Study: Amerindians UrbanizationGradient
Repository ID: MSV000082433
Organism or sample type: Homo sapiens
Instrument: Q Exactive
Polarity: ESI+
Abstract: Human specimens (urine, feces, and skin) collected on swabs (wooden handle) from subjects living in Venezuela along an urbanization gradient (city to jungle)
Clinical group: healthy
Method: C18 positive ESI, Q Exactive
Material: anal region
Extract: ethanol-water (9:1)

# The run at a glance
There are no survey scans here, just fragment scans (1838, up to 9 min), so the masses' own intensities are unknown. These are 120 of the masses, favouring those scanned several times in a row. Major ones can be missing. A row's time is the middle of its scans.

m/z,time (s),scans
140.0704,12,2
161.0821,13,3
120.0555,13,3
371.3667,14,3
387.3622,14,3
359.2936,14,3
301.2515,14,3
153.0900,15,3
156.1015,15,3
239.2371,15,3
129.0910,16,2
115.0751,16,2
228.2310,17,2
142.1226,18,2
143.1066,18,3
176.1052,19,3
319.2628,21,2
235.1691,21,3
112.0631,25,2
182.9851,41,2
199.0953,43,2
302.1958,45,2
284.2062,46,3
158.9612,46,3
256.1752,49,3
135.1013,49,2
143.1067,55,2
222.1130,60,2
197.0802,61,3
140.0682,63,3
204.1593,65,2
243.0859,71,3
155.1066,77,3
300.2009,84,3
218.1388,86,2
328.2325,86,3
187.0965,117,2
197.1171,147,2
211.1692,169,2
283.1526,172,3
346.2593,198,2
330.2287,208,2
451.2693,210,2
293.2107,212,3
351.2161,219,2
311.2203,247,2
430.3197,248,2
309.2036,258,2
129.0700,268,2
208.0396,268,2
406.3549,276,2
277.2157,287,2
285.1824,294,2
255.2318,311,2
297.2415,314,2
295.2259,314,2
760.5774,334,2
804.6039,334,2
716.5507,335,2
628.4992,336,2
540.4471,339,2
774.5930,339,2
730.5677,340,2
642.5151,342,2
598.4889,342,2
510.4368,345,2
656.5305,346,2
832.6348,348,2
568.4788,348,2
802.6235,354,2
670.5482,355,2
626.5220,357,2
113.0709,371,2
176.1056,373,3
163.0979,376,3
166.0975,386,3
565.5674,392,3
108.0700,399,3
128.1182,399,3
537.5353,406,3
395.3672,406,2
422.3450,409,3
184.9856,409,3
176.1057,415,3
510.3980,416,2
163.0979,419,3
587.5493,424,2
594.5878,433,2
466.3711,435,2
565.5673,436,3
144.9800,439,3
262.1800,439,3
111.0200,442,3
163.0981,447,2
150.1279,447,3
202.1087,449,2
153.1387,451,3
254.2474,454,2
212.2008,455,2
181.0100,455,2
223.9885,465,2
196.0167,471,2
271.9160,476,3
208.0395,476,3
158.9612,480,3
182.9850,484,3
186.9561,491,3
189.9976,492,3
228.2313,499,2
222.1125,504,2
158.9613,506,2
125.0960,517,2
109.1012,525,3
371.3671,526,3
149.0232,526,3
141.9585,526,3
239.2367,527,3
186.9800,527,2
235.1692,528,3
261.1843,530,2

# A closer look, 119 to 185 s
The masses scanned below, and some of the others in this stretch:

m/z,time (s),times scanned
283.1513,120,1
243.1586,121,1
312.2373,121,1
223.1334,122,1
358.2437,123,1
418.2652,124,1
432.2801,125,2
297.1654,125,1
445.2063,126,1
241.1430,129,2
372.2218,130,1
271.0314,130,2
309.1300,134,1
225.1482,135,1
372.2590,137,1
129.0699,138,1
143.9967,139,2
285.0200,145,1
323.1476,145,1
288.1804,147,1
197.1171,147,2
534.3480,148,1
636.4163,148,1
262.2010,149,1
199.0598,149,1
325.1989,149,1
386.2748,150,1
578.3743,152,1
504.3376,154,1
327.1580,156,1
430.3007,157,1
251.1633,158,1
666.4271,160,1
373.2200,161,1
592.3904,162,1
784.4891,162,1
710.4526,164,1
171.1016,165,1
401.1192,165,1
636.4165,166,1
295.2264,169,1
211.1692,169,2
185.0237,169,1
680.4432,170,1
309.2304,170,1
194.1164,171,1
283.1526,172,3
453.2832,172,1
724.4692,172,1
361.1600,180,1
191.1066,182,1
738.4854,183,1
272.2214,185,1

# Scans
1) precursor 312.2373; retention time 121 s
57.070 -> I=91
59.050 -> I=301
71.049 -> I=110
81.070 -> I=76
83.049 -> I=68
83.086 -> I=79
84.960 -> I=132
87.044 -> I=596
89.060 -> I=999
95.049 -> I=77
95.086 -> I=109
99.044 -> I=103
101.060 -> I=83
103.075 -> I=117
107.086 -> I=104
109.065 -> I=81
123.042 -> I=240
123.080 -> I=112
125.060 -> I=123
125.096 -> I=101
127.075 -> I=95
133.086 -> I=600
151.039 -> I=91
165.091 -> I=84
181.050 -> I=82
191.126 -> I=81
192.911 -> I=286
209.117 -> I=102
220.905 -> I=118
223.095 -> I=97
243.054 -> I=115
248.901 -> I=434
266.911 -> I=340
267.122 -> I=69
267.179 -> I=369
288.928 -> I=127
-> Best ion formula, uncertain: C14H34NO6+. This spectrum alone may not be enough to confirm it.
Annotated peaks: 267.179: C12H27O6+ (C2H7N lost) | 165.091: C10H13O2+ | 133.086: C6H13O3+ | 127.075: C7H11O2+ | 125.096: C8H13O+ | 125.060: C7H9O2+ | 123.080: C8H11O+ | 109.065: C7H9O+ | 107.086: C8H11+ | 103.075: C5H11O2+ | 101.060: C5H9O2+ | 99.044: C5H7O2+ | 95.086: C7H11+ | 95.049: C6H7O+ | 89.060: C4H9O2+ | 87.044: C4H7O2+ | 83.086: C6H11+ | 83.049: C5H7O+ | 81.070: C6H9+ | 71.049: C4H7O+ | 59.050: C3H7O+ | 57.070: C4H9+

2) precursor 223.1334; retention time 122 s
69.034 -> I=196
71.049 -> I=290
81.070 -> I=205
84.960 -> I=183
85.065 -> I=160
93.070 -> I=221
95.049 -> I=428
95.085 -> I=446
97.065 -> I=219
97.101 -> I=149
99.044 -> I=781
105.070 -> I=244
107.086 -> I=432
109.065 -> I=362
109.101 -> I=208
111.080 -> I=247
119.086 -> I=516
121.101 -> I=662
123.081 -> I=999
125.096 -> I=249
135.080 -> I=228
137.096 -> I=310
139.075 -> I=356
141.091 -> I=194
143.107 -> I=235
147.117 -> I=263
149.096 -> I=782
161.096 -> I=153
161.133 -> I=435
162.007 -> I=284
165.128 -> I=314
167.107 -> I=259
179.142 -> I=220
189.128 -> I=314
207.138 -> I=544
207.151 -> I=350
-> Best ion formula, uncertain: C13H19O3+. This scan alone may not settle the call.
Annotated peaks: 179.142: C12H19O+ (CO2 lost) | 167.107: C10H15O2+ (C3H4O lost) | 165.128: C11H17O+ (C2H2O2 lost) | 161.133: C12H17+ (CH2O3 lost) | 161.096: C11H13O+ (C2H6O2 lost) | 149.096: C10H13O+ (C3H6O2 lost) | 147.117: C11H15+ (C2H4O3 lost) | 143.107: C8H15O2+ (C5H4O lost) | 141.091: C8H13O2+ (C5H6O lost) | 139.075: C8H11O2+ (C5H8O lost) | 137.096: C9H13O+ (C4H6O2 lost) | 135.080: C9H11O+ (C4H8O2 lost) | 125.096: C8H13O+ (C5H6O2 lost) | 123.081: C8H11O+ | 121.101: C9H13+ | 119.086: C9H11+ | 111.080: C7H11O+ | 109.101: C8H13+ | 109.065: C7H9O+ | 107.086: C8H11+ | 105.070: C8H9+ | 99.044: C5H7O2+ | 97.101: C7H13+ | 97.065: C6H9O+ | 95.085: C7H11+ | 95.049: C6H7O+ | 93.070: C7H9+ | 85.065: C5H9O+ | 81.070: C6H9+ | 71.049: C4H7O+ | 69.034: C4H5O+

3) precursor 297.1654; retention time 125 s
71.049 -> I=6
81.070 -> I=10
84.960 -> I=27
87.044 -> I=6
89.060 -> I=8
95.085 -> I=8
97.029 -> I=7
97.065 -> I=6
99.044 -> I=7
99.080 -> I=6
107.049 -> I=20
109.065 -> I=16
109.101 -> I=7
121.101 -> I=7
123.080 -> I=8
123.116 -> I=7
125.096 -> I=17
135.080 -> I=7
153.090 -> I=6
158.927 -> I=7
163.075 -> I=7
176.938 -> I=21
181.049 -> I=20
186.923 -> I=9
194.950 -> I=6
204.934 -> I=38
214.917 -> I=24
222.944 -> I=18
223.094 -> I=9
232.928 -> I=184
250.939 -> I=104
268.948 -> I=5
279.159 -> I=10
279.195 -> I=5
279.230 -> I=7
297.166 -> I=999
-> Reads as inorganic or metal-containing ion.

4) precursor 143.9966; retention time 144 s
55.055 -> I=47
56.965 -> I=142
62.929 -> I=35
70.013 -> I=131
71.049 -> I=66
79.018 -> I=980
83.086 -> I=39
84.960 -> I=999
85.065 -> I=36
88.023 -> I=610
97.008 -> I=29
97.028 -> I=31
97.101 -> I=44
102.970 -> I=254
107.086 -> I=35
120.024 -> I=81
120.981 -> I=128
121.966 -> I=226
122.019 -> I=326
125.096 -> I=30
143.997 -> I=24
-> Fragments with one fitting formula: 79.018 C5H3O+.

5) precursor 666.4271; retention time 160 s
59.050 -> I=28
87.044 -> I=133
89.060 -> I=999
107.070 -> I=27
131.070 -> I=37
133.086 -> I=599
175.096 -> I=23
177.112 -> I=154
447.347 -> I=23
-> Likely formula C29H60O15 ([M+NH4]+, ion C29H64NO15+).
Candidates for C29H60O15 [M+NH4]+, with the chance of each: COCCOCCOCCOCCOCCOCCOCCOCCOCCOCCOCCOCCOCCOCCO 0.16 | OCCOCCOCCOCCOCCOCCOCCCOCCOCCOCCOCCOCCOCCOCCO (in silico) 0.06 | something else 0.78
Annotated peaks: 177.112: C8H17O4+ | 133.086: C6H13O3+ | 89.060: C4H9O2+ | 87.044: C4H7O2+

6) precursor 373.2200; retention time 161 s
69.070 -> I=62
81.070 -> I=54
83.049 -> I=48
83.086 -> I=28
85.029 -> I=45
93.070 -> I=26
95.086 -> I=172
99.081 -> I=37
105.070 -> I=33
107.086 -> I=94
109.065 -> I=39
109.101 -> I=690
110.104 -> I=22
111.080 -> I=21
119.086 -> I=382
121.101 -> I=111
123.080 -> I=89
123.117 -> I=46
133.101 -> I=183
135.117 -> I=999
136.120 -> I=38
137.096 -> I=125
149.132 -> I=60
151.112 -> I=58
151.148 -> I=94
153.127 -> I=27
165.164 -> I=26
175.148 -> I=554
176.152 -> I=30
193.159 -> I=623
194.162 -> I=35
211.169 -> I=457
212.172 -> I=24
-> Likely formula C19H32O7 ([M+H]+, ion C19H33O7+).
Candidates for C19H32O7 [M+H]+, with the chance of each: CC1=CC(=O)CC(C)(C)C1CCC(C)OC1OC(CO)C(O)C(O)C1O 0.12 | something else 0.88
Annotated peaks: 211.169: C13H23O2+ | 193.159: C13H21O+ | 175.148: C13H19+ | 151.148: C11H19+ | 151.112: C10H15O+ | 149.132: C11H17+ | 137.096: C9H13O+ | 135.117: C10H15+ | 133.101: C10H13+ | 123.117: C9H15+ | 123.080: C8H11O+ | 121.101: C9H13+ | 119.086: C9H11+ | 109.101: C8H13+ | 107.086: C8H11+ | 95.086: C7H11+ | 85.029: C4H5O2+ | 83.049: C5H7O+ | 81.070: C6H9+ | 69.070: C5H9+

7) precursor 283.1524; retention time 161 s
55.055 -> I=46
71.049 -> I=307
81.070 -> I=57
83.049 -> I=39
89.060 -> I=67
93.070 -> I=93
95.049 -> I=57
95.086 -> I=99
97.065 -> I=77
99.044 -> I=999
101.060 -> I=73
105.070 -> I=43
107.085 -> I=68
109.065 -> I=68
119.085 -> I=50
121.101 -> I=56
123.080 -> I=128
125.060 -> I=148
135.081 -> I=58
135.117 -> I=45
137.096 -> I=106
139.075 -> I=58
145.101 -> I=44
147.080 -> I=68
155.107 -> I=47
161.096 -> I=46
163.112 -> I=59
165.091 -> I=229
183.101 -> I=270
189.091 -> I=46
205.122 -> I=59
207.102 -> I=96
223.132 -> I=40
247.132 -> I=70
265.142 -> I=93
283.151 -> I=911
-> Candidate ion formulas, none certain: C15H23O5+ 0.84. If C15H23O5+: fragments: 265.142 C15H21O4+, 247.132 C15H19O3+, 207.102 C12H15O3+, 205.122 C13H17O2+, 189.091 C12H13O2+, 183.101 C10H15O3+, 165.091 C10H13O2+, 163.112 C11H15O+, 161.096 C11H13O+, 155.107 C9H15O2+, 147.080 C10H11O+, 145.101 C11H13+, 139.075 C8H11O2+, 137.096 C9H13O+, 135.117 C10H15+, 135.081 C9H11O+, 125.060 C7H9O2+, 123.080 C8H11O+, 121.101 C9H13+, 119.085 C9H11+, 109.065 C7H9O+, 107.085 C8H11+, 105.070 C8H9+, 101.060 C5H9O2+, 99.044 C5H7O2+, 97.065 C6H9O+, 95.086 C7H11+, 95.049 C6H7O+, 93.070 C7H9+, 89.060 C4H9O2+, 81.070 C6H9+, 71.049 C4H7O+, 55.055 C4H7+.

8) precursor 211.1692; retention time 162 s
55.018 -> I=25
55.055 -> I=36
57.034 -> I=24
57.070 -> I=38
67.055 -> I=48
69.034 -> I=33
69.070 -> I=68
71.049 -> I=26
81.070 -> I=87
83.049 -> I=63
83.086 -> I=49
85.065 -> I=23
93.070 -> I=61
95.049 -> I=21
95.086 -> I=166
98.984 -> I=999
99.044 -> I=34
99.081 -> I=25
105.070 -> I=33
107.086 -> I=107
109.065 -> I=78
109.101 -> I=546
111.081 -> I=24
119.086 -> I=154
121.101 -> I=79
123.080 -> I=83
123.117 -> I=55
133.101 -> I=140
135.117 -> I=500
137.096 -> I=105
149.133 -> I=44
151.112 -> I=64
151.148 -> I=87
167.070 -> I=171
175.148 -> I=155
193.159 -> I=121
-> Likely formula C13H22O2 ([M+H]+, ion C13H23O2+).
Annotated peaks: 193.159: C13H21O+ (H2O lost) | 175.148: C13H19+ (2 H2O lost) | 151.148: C11H19+ (C2H4O2 lost) | 151.112: C10H15O+ (C3H8O lost) | 149.133: C11H17+ (C2H6O2 lost) | 137.096: C9H13O+ (C4H10O lost) | 135.117: C10H15+ (C3H8O2 lost) | 133.101: C10H13+ | 123.117: C9H15+ (C4H8O2 lost) | 123.080: C8H11O+ (C5H12O lost) | 121.101: C9H13+ (C4H10O2 lost) | 109.101: C8H13+ | 109.065: C7H9O+ | 107.086: C8H11+ | 95.086: C7H11+ | 93.070: C7H9+ | 83.086: C6H11+ | 83.049: C5H7O+ | 81.070: C6H9+ | 69.070: C5H9+ | 67.055: C5H7+

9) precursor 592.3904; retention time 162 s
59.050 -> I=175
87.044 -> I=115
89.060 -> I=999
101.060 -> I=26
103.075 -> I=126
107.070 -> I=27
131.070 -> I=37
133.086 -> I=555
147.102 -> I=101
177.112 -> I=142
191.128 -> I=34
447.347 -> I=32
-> Likely formula C26H54O13 ([M+NH4]+, ion C26H58NO13+).
Candidates for C26H54O13 [M+NH4]+, with the chance of each: CCOCCOCCOCCOCCOCCOCCOCCOCCOCCOCCOCCOCCO 0.43 | OCCOCCOCCOCCOCCOCCCCOCCOCCOCCOCCOCCOCCO 0.05 | something else 0.52
Annotated peaks: 177.112: C8H17O4+ | 147.102: C7H15O3+ | 133.086: C6H13O3+ | 103.075: C5H11O2+ | 89.060: C4H9O2+ | 87.044: C4H7O2+ | 59.050: C3H7O+

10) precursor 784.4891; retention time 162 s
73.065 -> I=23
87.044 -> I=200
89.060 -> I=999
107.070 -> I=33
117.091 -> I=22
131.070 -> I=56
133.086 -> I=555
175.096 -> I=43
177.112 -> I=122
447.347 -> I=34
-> [M+NH4]+ of C34H70O18, probably HO-PEG17-OH, OCCOCCOCCOCCOCCOCCOCCOCCOCCOCCOCCOCCOCCOCCOCCOCCOCCO.
Candidates for C34H70O18 [M+NH4]+, with the chance of each: HO-PEG17-OH, OCCOCCOCCOCCOCCOCCOCCOCCOCCOCCOCCOCCOCCOCCOCCOCCOCCO 0.87 | something else 0.13
Annotated peaks: 177.112: C8H17O4+ | 175.096: C8H15O4+ | 133.086: C6H13O3+ | 131.070: C6H11O3+ | 89.060: C4H9O2+ | 87.044: C4H7O2+

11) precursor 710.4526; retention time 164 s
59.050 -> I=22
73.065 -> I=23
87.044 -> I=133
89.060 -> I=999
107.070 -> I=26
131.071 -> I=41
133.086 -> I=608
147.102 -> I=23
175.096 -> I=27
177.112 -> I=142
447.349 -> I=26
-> Likely formula C31H64O16 ([M+NH4]+, ion C31H68NO16+).
Candidates for C31H64O16 [M+NH4]+, with the chance of each: COCCOCCOCCOCCOCCOCCOCCOCCOCCOCCOCCOCCOCCOCCOCCO 0.15 | OCCOCCOCCOCCOCCOCCOCCCOCCOCCOCCOCCOCCOCCOCCOCCO (in silico) 0.03 | CC(COCCOCCOCCOCCOCCOCCOCCO)OCCOCCOCCOCCOCCOCCOCCO (in silico) 0.03 | OCCOCCOCCOCCOCCOCCOCCOCCCOCCOCCOCCOCCOCCOCCOCCO (in silico) 0.03 | something else 0.76
Annotated peaks: 177.112: C8H17O4+ | 133.086: C6H13O3+ | 131.071: C6H11O3+ | 89.060: C4H9O2+ | 87.044: C4H7O2+

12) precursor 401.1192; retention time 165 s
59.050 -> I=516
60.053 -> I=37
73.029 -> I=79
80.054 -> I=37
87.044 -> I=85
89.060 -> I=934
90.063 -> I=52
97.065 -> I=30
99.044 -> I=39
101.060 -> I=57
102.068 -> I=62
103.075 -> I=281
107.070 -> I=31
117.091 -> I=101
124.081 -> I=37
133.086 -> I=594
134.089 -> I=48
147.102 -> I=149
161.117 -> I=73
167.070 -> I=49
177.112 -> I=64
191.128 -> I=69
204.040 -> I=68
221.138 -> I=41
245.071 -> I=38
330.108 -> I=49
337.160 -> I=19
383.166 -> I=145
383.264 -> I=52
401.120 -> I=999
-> Likely formula C19H22O8 ([M+Na]+, ion C19H22NaO8+). This scan alone may not settle the call.
Annotated peaks: 401.120: C19H22NaO8+ precursor | 177.112: C8H17O4+ | 167.070: C9H11O3+ | 161.117: C8H17O3+ | 147.102: C7H15O3+ | 133.086: C6H13O3+ | 117.091: C6H13O2+ | 103.075: C5H11O2+ | 101.060: C5H9O2+ | 99.044: C5H7O2+ | 89.060: C4H9O2+ | 87.044: C4H7O2+ | 73.029: C3H5O2+ | 59.050: C3H7O+

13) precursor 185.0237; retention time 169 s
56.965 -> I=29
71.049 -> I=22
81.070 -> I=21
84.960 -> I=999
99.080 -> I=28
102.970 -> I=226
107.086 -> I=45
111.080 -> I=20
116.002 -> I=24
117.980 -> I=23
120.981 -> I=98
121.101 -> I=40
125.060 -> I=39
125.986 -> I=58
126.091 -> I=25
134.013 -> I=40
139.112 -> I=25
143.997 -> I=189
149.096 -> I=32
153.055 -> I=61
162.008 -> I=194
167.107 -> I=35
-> Likely calcium adduct ion: CaC5H9N2O3+.

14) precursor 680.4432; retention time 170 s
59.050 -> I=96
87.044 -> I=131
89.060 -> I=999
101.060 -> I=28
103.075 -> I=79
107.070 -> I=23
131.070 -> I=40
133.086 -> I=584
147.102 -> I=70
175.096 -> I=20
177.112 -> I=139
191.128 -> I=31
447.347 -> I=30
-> Likely formula C30H62O15 ([M+NH4]+, ion C30H66NO15+). Likely class: Organooxygen compounds.
Candidates for C30H62O15 [M+NH4]+, with the chance of each: CCOCCOCCOCCOCCOCCOCCOCCOCCOCCOCCOCCOCCOCCOCCO 0.43 | OCCOCCOCCOCCOCCOCCOCCCCOCCOCCOCCOCCOCCOCCOCCO 0.17 | something else 0.40
Annotated peaks: 177.112: C8H17O4+ | 147.102: C7H15O3+ | 133.086: C6H13O3+ | 103.075: C5H11O2+ | 89.060: C4H9O2+ | 87.044: C4H7O2+ | 59.050: C3H7O+

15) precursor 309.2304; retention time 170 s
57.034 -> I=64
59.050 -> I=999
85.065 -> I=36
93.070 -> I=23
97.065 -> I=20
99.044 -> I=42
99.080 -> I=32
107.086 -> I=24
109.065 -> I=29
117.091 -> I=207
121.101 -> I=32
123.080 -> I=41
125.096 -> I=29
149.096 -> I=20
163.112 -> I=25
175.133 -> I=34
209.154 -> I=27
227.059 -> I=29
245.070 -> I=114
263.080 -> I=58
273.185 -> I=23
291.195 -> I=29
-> Fragments with one fitting formula: 59.050 C3H7O+, 57.034 C3H5O+.

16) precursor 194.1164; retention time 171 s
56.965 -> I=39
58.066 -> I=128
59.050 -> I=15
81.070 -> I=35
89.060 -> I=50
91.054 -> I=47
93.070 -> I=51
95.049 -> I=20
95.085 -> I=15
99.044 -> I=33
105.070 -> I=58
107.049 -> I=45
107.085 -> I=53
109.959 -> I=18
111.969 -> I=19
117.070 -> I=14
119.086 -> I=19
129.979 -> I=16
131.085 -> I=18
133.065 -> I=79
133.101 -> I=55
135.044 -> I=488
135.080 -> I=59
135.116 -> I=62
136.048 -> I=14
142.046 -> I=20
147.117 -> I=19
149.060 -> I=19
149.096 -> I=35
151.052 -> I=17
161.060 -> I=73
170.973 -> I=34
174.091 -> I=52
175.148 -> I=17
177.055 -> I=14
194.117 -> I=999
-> Best ion formula, uncertain: C11H16NO2+.
Annotated peaks: 194.117: C11H16NO2+ precursor | 149.096: C10H13O+ (CH3NO lost) | 135.116: C10H15+ (CHNO2 lost) | 135.080: C9H11O+ (C2H5NO lost) | 135.044: C8H7O2+ (C3H9N lost) | 133.101: C10H13+ (CH3NO2 lost) | 133.065: C9H9O+ (C2H7NO lost) | 107.085: C8H11+ (C3H5NO2 lost) | 107.049: C7H7O+ (C4H9NO lost) | 105.070: C8H9+ (C3H7NO2 lost) | 99.044: C5H7O2+ (C6H9N lost) | 95.049: C6H7O+ (C5H9NO lost) | 93.070: C7H9+ | 91.054: C7H7+ | 81.070: C6H9+ | 58.066: C3H8N+

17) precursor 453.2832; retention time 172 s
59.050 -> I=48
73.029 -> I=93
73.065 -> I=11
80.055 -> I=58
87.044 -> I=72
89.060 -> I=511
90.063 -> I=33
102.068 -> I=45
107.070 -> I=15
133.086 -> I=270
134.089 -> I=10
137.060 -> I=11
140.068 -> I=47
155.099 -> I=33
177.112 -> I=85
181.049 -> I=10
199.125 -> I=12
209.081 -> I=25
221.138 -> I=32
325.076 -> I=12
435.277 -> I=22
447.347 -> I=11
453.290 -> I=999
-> Candidate ion formulas, none certain: C25H41O7+ 0.31. Fragments with one fitting formula: 89.060 C4H9O2+, 87.044 C4H7O2+, 73.029 C3H5O2+, 59.050 C3H7O+.

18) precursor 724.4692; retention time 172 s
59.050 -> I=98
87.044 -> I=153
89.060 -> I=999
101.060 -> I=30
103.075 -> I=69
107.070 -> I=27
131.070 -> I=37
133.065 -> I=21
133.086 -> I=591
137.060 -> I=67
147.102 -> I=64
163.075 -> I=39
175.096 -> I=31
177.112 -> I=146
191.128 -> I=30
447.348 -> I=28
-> Best ion formula, uncertain: C32H70NO16+.
Candidates for C32H66O16 [M+NH4]+, with the chance of each: OCCOCCOCCOCCOCCOCCOCCOCCCCOCCOCCOCCOCCOCCOCCOCCO (in silico) 0.11 | CCOCCOCCOCCOCCOCCOCCOCCOCCOCCOCCOCCOCCOCCOCCOCCO 0.04 | something else 0.85
Annotated peaks: 177.112: C8H17O4+ | 147.102: C7H15O3+ | 137.060: C8H9O2+ | 133.086: C6H13O3+ | 103.075: C5H11O2+ | 89.060: C4H9O2+ | 87.044: C4H7O2+ | 59.050: C3H7O+

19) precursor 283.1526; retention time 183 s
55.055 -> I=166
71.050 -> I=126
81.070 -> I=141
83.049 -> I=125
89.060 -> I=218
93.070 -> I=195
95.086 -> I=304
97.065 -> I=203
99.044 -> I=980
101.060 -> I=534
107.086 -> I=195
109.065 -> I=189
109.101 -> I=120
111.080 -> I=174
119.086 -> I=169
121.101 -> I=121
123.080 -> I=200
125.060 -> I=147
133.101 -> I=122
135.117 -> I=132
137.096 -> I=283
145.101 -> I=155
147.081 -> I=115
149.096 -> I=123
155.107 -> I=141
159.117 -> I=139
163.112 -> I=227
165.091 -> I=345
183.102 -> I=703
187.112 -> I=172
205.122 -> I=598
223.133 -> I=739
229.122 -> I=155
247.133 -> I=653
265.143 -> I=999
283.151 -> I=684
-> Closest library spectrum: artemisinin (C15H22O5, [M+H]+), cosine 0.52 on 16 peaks; too weak to name it. Candidate ion formulas, none certain: C15H23O5+ 0.90. If C15H23O5+: fragments: 265.143 C15H21O4+, 247.133 C15H19O3+, 229.122 C15H17O2+, 223.133 C13H19O3+, 205.122 C13H17O2+, 187.112 C13H15O+, 183.102 C10H15O3+, 165.091 C10H13O2+, 163.112 C11H15O+, 159.117 C12H15+, 155.107 C9H15O2+, 149.096 C10H13O+, 147.081 C10H11O+, 145.101 C11H13+, 137.096 C9H13O+, 135.117 C10H15+, 133.101 C10H13+, 125.060 C7H9O2+, 123.080 C8H11O+, 121.101 C9H13+, 119.086 C9H11+, 111.080 C7H11O+, 109.101 C8H13+, 109.065 C7H9O+, 107.086 C8H11+, 101.060 C5H9O2+, 99.044 C5H7O2+, 97.065 C6H9O+, 95.086 C7H11+, 93.070 C7H9+, 89.060 C4H9O2+, 83.049 C5H7O+, 81.070 C6H9+, 71.050 C4H7O+, 55.055 C4H7+. Precursor loses H2O to 265.143, 2 H2O to 247.133, 3 H2O to 229.122, C2H4O2 to 223.133.

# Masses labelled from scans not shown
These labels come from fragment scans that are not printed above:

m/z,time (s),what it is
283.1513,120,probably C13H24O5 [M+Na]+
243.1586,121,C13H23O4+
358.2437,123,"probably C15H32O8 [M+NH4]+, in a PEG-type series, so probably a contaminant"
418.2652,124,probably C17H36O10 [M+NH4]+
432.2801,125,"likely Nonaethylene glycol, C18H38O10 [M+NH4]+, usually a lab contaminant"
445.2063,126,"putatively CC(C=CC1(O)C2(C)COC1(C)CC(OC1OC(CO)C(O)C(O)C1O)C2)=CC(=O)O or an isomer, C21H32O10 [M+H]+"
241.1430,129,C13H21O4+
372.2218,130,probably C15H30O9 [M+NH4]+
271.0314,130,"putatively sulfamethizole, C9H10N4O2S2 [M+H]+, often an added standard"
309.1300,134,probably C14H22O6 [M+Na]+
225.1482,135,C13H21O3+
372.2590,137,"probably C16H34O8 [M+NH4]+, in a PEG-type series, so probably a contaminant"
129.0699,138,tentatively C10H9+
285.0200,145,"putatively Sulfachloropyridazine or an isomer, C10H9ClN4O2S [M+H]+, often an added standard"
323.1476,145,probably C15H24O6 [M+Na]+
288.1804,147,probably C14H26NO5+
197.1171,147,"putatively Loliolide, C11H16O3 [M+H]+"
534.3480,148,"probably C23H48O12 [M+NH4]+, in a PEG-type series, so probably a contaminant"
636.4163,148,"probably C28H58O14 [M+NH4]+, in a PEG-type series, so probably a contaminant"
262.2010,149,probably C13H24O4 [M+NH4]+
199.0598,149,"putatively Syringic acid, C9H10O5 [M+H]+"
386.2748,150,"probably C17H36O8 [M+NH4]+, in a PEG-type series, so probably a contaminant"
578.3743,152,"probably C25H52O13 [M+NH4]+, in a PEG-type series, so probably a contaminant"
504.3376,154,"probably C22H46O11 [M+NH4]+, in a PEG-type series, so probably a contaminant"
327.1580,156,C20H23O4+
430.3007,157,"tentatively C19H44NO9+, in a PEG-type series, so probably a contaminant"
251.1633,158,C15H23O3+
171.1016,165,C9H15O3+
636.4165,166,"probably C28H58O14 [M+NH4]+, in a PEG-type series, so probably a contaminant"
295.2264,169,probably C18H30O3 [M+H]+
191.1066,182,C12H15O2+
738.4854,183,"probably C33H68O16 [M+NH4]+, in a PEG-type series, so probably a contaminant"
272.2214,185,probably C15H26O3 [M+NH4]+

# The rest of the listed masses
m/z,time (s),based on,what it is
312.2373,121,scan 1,tentatively C14H34NO6+
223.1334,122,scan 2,tentatively C13H19O3+
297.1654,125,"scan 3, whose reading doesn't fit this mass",unknown
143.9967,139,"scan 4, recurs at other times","unknown (perhaps background, or a peak's tail)"
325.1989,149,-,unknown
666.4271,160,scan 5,"probably C29H60O15 [M+NH4]+, in a PEG-type series, so probably a contaminant"
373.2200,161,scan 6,probably C19H32O7 [M+H]+
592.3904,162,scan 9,"probably C26H54O13 [M+NH4]+, in a PEG-type series, so probably a contaminant"
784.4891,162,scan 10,"likely HO-PEG17-OH, C34H70O18 [M+NH4]+, usually a lab contaminant"
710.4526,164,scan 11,"probably C31H64O16 [M+NH4]+, in a PEG-type series, so probably a contaminant"
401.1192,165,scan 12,probably C19H22O8 [M+Na]+
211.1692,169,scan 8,probably C13H22O2 [M+H]+
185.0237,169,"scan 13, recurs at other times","probably a calcium adduct ion (perhaps background, or a peak's tail)"
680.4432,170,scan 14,"probably C30H62O15 [M+NH4]+, in a PEG-type series, so probably a contaminant"
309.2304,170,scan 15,unknown
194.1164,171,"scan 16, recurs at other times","tentatively C11H16NO2+ (perhaps background, or a peak's tail)"
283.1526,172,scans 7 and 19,unknown
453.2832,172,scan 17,unknown
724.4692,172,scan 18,"tentatively C32H70NO16+, in a PEG-type series, so probably a contaminant"
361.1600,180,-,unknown